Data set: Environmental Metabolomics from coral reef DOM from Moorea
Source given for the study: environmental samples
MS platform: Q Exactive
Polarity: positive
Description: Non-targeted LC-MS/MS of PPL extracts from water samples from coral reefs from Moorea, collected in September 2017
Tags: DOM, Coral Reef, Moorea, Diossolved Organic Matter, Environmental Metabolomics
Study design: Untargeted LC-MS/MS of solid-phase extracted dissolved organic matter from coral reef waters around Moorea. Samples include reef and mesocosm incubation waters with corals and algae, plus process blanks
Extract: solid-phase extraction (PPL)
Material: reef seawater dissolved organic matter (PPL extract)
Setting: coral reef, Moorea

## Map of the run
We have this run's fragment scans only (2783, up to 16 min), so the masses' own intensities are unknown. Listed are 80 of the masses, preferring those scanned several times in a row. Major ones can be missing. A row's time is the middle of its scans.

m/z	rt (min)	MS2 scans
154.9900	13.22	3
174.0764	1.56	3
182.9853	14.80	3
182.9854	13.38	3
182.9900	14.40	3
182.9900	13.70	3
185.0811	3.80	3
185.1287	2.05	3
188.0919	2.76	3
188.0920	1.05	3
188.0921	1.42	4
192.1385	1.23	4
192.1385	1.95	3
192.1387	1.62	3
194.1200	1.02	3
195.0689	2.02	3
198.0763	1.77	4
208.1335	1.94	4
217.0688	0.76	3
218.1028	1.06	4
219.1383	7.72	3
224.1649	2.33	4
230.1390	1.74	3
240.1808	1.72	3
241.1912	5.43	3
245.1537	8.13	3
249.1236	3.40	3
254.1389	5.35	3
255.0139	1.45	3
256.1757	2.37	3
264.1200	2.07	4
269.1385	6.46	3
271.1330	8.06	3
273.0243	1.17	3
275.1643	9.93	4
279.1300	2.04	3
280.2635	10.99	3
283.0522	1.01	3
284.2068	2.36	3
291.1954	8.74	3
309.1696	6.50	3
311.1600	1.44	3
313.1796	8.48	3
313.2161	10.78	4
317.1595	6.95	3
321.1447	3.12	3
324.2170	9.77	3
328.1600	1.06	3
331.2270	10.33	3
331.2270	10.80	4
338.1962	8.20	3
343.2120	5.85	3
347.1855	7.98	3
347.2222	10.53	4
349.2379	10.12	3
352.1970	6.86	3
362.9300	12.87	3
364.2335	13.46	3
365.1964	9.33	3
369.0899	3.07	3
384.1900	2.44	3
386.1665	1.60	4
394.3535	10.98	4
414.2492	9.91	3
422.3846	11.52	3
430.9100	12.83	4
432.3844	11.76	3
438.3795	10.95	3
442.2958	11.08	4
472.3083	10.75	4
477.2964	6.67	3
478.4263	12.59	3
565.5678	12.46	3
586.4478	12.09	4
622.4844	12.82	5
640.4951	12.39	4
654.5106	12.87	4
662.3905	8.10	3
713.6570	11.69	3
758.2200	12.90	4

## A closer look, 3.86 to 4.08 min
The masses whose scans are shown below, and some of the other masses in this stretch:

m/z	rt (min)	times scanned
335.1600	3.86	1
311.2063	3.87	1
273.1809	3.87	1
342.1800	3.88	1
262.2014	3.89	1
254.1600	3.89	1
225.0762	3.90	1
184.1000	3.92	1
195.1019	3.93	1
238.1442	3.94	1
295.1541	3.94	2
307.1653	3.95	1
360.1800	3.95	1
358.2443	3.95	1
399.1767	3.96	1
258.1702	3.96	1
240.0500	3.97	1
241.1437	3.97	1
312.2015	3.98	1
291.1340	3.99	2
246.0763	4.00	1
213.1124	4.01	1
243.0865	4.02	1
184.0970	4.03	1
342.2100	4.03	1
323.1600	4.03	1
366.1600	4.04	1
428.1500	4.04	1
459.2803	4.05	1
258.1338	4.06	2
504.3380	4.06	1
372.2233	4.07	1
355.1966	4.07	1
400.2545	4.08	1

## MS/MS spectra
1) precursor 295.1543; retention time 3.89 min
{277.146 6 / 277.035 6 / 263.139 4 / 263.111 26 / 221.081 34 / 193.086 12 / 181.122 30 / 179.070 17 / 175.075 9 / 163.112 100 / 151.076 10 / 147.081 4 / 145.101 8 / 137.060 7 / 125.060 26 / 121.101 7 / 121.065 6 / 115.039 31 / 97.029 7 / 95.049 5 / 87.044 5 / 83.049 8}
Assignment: Likely formula C16H22O5 ([M+H]+, ion C16H23O5+). (p = 0.93).
Peak assignments: 221.081 C12H13O4+ loss of C4H10O | 193.086 C11H13O3+ | 181.122 C11H17O2+ | 179.070 C10H11O3+ | 175.075 C11H11O2+ | 163.112 C11H15O+ | 151.076 C9H11O2+ | 147.081 C10H11O+ | 137.060 C8H9O2+ | 125.060 C7H9O2+ | 121.101 C9H13+ | 121.065 C8H9O+ | 115.039 C5H7O3+ | 97.029 C5H5O2+ | 95.049 C6H7O+ | 87.044 C4H7O2+ | 83.049 C5H7O+

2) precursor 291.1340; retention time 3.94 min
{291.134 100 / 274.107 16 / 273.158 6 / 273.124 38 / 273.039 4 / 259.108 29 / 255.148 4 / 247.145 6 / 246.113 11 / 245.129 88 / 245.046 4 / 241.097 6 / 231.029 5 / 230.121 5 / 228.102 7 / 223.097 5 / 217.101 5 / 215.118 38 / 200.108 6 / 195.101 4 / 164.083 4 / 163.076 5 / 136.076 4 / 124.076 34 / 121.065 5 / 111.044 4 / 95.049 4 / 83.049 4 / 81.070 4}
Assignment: Ion formula C15H19N2O4+; adduct and structure open. (p = 1.00).
Peak assignments: 291.134 precursor | 274.107 C15H16NO4+ loss of NH3 | 273.124 C15H17N2O3+ loss of H2O | 259.108 C14H15N2O3+ loss of CH4O | 247.145 C14H19N2O2+ loss of CO2 | 246.113 C14H16NO3+ loss of CH3NO | 245.129 C14H17N2O2+ loss of CH2O2 | 241.097 C14H13N2O2+ | 228.102 C14H14NO2+ loss of CH5NO2 | 223.097 C12H15O4+ loss of C3H4N2 | 215.118 C13H15N2O+ loss of C2H4O3 | 195.101 C11H15O3+ loss of C4H4N2O | 163.076 C10H11O2+ | 136.076 C8H10NO+ | 124.076 C7H10NO+ | 121.065 C8H9O+ | 111.044 C6H7O2+ | 95.049 C6H7O+ | 83.049 C5H7O+ | 81.070 C6H9+

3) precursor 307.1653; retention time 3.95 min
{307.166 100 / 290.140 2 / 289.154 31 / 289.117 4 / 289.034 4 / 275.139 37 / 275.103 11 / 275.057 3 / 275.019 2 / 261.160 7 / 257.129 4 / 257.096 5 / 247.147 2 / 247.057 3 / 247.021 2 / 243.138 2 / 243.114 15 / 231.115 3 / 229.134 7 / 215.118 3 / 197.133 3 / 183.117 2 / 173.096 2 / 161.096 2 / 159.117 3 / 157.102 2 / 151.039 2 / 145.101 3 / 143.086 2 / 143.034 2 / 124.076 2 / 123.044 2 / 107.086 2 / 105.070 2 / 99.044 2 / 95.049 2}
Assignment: Best ion formula, uncertain: C16H23N2O4+. (p = 0.52).
Peak assignments: 307.166 precursor | 290.140 C16H20NO4+ loss of NH3 | 289.154 C16H21N2O3+ loss of H2O | 275.139 C15H19N2O3+ loss of CH4O | 261.160 C15H21N2O2+ loss of CH2O2 | 257.129 C15H17N2O2+ | 243.114 C14H15N2O2+ | 229.134 C14H17N2O+ loss of C2H6O3 | 215.118 C13H15N2O+ loss of C3H8O3 | 197.133 C15H17+ | 183.117 C14H15+ | 173.096 C12H13O+ | 161.096 C11H13O+ | 159.117 C12H15+ | 157.102 C12H13+ | 151.039 C8H7O3+ | 143.086 C11H11+ | 143.034 C6H7O4+ | 124.076 C7H10NO+ | 123.044 C7H7O2+ | 107.086 C8H11+ | 105.070 C8H9+ | 99.044 C5H7O2+ | 95.049 C6H7O+

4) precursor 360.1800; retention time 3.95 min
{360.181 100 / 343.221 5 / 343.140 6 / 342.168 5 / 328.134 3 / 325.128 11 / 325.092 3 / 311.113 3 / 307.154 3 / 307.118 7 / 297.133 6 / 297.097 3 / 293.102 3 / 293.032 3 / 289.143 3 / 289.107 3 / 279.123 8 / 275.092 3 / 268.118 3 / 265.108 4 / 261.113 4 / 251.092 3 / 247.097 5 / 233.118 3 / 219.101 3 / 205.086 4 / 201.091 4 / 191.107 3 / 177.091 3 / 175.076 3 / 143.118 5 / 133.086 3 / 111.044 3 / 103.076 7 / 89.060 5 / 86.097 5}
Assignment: Reads as metal adduct ion. (p = 0.53)

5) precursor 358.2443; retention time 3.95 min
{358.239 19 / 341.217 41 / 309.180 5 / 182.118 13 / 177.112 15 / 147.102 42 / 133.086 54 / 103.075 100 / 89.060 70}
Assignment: [M+NH4]+ of C15H32O8, probably COCCOCCOCCOCCOCCOCCOCCO. (p = 0.74). Likely class: Organooxygen compounds.
Chance of each structure for C15H32O8 [M+NH4]+: COCCOCCOCCOCCOCCOCCOCCO: 0.74 | something else: 0.26
Peak assignments: 341.217 C15H33O8+ loss of NH3 | 182.118 C10H16NO2+ | 177.112 C8H17O4+ | 147.102 C7H15O3+ | 133.086 C6H13O3+ | 103.075 C5H11O2+ | 89.060 C4H9O2+

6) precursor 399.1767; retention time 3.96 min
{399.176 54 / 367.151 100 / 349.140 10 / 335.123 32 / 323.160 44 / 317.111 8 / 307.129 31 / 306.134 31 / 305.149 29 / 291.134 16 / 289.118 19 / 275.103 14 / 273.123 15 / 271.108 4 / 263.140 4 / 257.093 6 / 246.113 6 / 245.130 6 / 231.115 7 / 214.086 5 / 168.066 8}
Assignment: Likely formula C18H26N2O8 ([M+H]+, ion C18H27N2O8+). (p = 0.96).
Peak assignments: 399.176 precursor | 367.151 C17H23N2O7+ loss of CH4O | 349.140 C17H21N2O6+ | 335.123 C16H19N2O6+ | 323.160 C16H23N2O5+ loss of C2H4O3 | 307.129 C15H19N2O5+ loss of C3H8O3 | 306.134 C16H20NO5+ loss of C2H7NO3 | 305.149 C16H21N2O4+ loss of C2H6O4 | 291.134 C15H19N2O4+ | 289.118 C15H17N2O4+ | 273.123 C15H17N2O3+ | 271.108 C15H15N2O3+ | 263.140 C14H19N2O3+ | 246.113 C14H16NO3+ | 214.086 C13H12NO2+ | 168.066 C8H10NO3+

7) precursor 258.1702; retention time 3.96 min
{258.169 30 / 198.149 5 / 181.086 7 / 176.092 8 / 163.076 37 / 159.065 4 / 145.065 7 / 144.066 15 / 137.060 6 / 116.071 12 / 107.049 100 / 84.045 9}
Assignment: Likely formula C13H23NO4 ([M+H]+, ion C13H24NO4+). (p = 0.86). Likely class: Carboxylic acids and derivatives.
Chance of each structure for C13H23NO4 [M+H]+: COC(=O)CCC(NC1CCCCC1)C(=O)OC (in silico): 0.11 | something else: 0.89
Peak assignments: 258.169 precursor | 198.149 C11H20NO2+ loss of C2H4O2 | 181.086 C10H13O3+ | 176.092 C7H14NO4+ loss of C6H10 | 163.076 C10H11O2+ | 159.065 C7H11O4+ loss of C6H13N | 145.065 C10H9O+ | 144.066 C6H10NO3+ | 137.060 C8H9O2+ | 116.071 C5H10NO2+ | 107.049 C7H7O+ | 84.045 C4H6NO+

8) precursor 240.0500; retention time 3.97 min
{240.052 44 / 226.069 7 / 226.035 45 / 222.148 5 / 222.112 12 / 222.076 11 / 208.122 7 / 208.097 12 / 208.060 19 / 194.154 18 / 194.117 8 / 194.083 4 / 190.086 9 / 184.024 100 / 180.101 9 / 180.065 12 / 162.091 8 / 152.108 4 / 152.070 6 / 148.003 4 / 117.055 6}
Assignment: Best ion formula, uncertain: C10H10NO6+. This spectrum alone may not be enough to confirm it. (p = 0.51).
Chance of each structure for C10H9NO6 [M+H]+: 2,6-bis(methoxycarbonyl)pyridine-4-carboxylic acid, COC(=O)c1cc(C(=O)O)cc(C(=O)OC)n1: 0.19 | something else: 0.81
Peak assignments: 240.052 precursor | 226.035 C9H8NO6+ loss of CH2 | 184.024 C7H6NO5+ loss of C3H4O | 152.070 C8H10NO2+ loss of C2O4

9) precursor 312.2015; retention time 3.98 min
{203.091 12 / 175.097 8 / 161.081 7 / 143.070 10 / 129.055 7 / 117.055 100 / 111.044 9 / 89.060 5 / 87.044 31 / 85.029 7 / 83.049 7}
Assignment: Likely formula C13H26O7 ([M+NH4]+, ion C13H30NO7+). This scan alone may not settle the call. (p = 0.85).
Peak assignments: 161.081 C7H13O4+ | 143.070 C7H11O3+ | 129.055 C6H9O3+ | 117.055 C5H9O3+ | 111.044 C6H7O2+ | 89.060 C4H9O2+ | 87.044 C4H7O2+ | 85.029 C4H5O2+ | 83.049 C5H7O+

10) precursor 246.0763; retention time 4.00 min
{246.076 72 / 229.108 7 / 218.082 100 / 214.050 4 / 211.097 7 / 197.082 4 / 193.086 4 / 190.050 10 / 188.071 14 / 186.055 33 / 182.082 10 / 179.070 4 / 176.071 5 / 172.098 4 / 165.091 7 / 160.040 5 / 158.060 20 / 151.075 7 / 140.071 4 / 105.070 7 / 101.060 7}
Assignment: Ion formula C13H12NO4+; adduct and structure open. (p = 1.00).
Peak assignments: 246.076 precursor | 218.082 C12H12NO3+ loss of CO | 214.050 C12H8NO3+ loss of CH4O | 190.050 C10H8NO3+ loss of C3H4O | 188.071 C11H10NO2+ loss of C2H2O2 | 186.055 C11H8NO2+ loss of C2H4O2 | 179.070 C10H11O3+ loss of C3HNO | 176.071 C10H10NO2+ loss of C3H2O2 | 160.040 C9H6NO2+ loss of C4H6O2 | 158.060 C10H8NO+ loss of C3H4O3 | 105.070 C8H9+

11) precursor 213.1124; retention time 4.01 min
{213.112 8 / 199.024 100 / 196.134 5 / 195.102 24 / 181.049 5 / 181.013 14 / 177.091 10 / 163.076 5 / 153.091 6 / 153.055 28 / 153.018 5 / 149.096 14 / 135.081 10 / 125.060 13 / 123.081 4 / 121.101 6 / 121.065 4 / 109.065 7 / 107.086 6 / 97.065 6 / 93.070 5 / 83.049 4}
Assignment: Ion formula C11H17O4+; adduct and structure open. Some main peaks are unassigned, so the spectrum may be mixed.

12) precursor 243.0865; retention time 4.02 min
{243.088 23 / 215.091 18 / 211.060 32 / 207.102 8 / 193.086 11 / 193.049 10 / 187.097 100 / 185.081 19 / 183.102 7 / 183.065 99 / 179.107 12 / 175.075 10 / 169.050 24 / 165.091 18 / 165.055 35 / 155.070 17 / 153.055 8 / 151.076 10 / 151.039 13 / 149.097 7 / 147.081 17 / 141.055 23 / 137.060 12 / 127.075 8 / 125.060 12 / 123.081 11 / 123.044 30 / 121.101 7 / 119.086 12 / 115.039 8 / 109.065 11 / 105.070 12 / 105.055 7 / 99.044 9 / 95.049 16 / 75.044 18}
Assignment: Likely formula C11H14O6 ([M+H]+, ion C11H15O6+). (p = 0.88).
Peak assignments: 243.088 precursor | 215.091 C10H15O5+ loss of CO | 211.060 C10H11O5+ loss of CH4O | 193.049 C10H9O4+ | 187.097 C9H15O4+ loss of C2O2 | 185.081 C9H13O4+ loss of C2H2O2 | 183.065 C9H11O4+ loss of C2H4O2 | 169.050 C8H9O4+ loss of C3H6O2 | 165.091 C10H13O2+ loss of CH2O4 | 165.055 C9H9O3+ loss of C2H6O3 | 155.070 C8H11O3+ loss of C3H4O3 | 153.055 C8H9O3+ loss of C3H6O3 | 151.076 C9H11O2+ loss of C2H4O4 | 151.039 C8H7O3+ loss of C3H8O3 | 147.081 C10H11O+ loss of CH4O5 | 141.055 C7H9O3+ | 137.060 C8H9O2+ | 127.075 C7H11O2+ | 125.060 C7H9O2+ | 123.081 C8H11O+ | 123.044 C7H7O2+ | 121.101 C9H13+ | 119.086 C9H11+ | 115.039 C5H7O3+ | 109.065 C7H9O+ | 105.070 C8H9+ | 105.055 C4H9O3+ | 99.044 C5H7O2+ | 95.049 C6H7O+ | 75.044 C3H7O2+

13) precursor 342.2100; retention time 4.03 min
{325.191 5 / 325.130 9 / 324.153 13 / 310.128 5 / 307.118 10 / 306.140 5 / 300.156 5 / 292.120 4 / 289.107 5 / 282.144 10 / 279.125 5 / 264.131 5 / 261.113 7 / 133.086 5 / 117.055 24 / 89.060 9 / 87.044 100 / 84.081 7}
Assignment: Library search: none. Candidate ion formulas, none certain: C18H32NO3S+, score 0.41. Fragments with one fitting formula: 133.086 C6H13O3+, 117.055 C5H9O3+, 89.060 C4H9O2+, 87.044 C4H7O2+, 84.081 C5H10N+.

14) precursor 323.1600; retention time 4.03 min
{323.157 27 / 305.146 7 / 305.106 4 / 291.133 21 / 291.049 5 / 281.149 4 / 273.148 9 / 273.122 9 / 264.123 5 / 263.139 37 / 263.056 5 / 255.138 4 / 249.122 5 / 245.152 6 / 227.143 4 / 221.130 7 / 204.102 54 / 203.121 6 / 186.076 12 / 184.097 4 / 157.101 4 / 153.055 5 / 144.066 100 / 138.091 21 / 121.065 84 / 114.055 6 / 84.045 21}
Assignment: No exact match. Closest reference: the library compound, CC(=O)NC(CCC(=O)O)C(=O)NCCc1ccc(O)cc1 ([M+H]+ 309.1445), shifted by +14.0157 (+CH2). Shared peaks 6, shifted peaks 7. That gives C16H22N2O5 ([M+H]+). Suggests one more CH2 (methylated form or homolog). The scaffold is a hypothesis.
Peak assignments: 323.157 precursor | 281.149 C14H21N2O4+ loss of C2H2O | 264.123 C14H18NO4+ loss of C2H5NO | 263.139 C14H19N2O3+ loss of C2H4O2 | 204.102 C12H14NO2+ | 186.076 C8H12NO4+ | 144.066 C6H10NO3+ | 138.091 C8H12NO+ | 121.065 C8H9O+ | 84.045 C4H6NO+

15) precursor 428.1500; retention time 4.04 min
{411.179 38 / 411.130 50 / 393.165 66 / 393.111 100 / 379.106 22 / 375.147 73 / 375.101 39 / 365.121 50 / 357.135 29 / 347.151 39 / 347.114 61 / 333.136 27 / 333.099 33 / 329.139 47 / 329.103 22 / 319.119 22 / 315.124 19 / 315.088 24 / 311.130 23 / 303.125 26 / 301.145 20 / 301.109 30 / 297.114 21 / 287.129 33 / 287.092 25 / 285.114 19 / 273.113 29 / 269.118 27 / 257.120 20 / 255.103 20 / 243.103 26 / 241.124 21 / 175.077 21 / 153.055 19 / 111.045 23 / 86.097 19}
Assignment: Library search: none. Formula: undetermined. Fragments with one fitting formula: 111.045 C6H7O2+, 86.097 C5H12N+. Often a marker: 86.097 (leucine or isoleucine immonium); isomers are possible.

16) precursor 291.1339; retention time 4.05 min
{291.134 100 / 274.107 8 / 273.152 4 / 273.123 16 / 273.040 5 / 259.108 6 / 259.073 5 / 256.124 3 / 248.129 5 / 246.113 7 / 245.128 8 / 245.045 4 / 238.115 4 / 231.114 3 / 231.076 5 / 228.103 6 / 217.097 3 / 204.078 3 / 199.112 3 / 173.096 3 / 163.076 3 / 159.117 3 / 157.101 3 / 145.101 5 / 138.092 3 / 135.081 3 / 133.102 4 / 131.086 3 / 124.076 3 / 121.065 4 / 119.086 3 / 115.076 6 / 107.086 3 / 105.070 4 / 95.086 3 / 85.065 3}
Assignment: Best ion formula, uncertain: C15H19N2O4+. Possibly formed in the source. (p = 0.82).
Peak assignments: 291.134 precursor | 274.107 C15H16NO4+ loss of NH3 | 273.123 C15H17N2O3+ loss of H2O | 259.108 C14H15N2O3+ loss of CH4O | 248.129 C14H18NO3+ loss of HNCO | 246.113 C14H16NO3+ loss of CH3NO | 231.114 C13H15N2O2+ loss of C2H4O2 | 231.076 C12H11N2O3+ loss of C3H8O | 228.103 C14H14NO2+ loss of CH5NO2 | 217.097 C12H13N2O2+ loss of C3H6O2 | 204.078 C12H12O3+• | 199.112 C14H15O+ loss of CH4N2O3 | 173.096 C12H13O+ | 163.076 C10H11O2+ | 159.117 C12H15+ | 157.101 C12H13+ | 138.092 C8H12NO+ | 135.081 C9H11O+ | 133.102 C10H13+ | 124.076 C7H10NO+ | 121.065 C8H9O+ | 119.086 C9H11+ | 115.076 C6H11O2+ | 107.086 C8H11+ | 105.070 C8H9+ | 95.086 C7H11+ | 85.065 C5H9O+

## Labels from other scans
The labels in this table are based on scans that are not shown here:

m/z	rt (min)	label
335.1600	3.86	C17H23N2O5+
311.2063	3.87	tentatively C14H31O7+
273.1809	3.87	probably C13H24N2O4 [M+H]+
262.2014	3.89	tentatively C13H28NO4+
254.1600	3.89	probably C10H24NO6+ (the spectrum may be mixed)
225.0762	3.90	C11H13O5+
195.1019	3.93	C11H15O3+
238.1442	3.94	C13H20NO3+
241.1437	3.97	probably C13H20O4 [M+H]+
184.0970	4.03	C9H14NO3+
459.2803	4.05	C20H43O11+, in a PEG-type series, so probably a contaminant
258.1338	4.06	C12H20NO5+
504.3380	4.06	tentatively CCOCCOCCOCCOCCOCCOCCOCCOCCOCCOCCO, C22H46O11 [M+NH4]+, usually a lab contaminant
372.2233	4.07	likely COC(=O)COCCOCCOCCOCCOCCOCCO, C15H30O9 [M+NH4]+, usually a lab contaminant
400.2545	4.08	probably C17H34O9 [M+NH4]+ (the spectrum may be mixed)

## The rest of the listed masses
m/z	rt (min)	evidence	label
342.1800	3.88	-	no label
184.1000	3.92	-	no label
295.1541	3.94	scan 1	probably C16H22O5 [M+H]+
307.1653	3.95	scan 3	tentatively C16H23N2O4+
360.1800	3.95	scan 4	probably a metal adduct ion
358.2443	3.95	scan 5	likely COCCOCCOCCOCCOCCOCCOCCO, C15H32O8 [M+NH4]+, usually a lab contaminant
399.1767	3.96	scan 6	probably C18H26N2O8 [M+H]+
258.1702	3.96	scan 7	probably C13H23NO4 [M+H]+
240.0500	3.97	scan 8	tentatively C10H10NO6+
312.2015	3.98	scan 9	probably C13H26O7 [M+NH4]+
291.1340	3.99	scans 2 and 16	C15H19N2O4+
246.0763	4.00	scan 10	C13H12NO4+
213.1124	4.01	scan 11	probably C11H17O4+ (the spectrum may be mixed)
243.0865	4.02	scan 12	probably C11H14O6 [M+H]+
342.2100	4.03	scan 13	no label
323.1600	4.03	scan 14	probably C16H22N2O5 [M+H]+
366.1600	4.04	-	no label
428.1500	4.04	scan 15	no label
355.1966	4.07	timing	probably [M+H]+ of the molecule that gives 372.2233 (likely COC(=O)COCCOCCOCCOCCOCCOCCO), usually a lab contaminant

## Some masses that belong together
- At 4.07 min, 2 masses probably come from one molecule, likely COC(=O)COCCOCCOCCOCCOCCOCCO (C15H30O9), usually a lab contaminant: 372.2233 [M+NH4]+ and 355.1966 [M+H]+.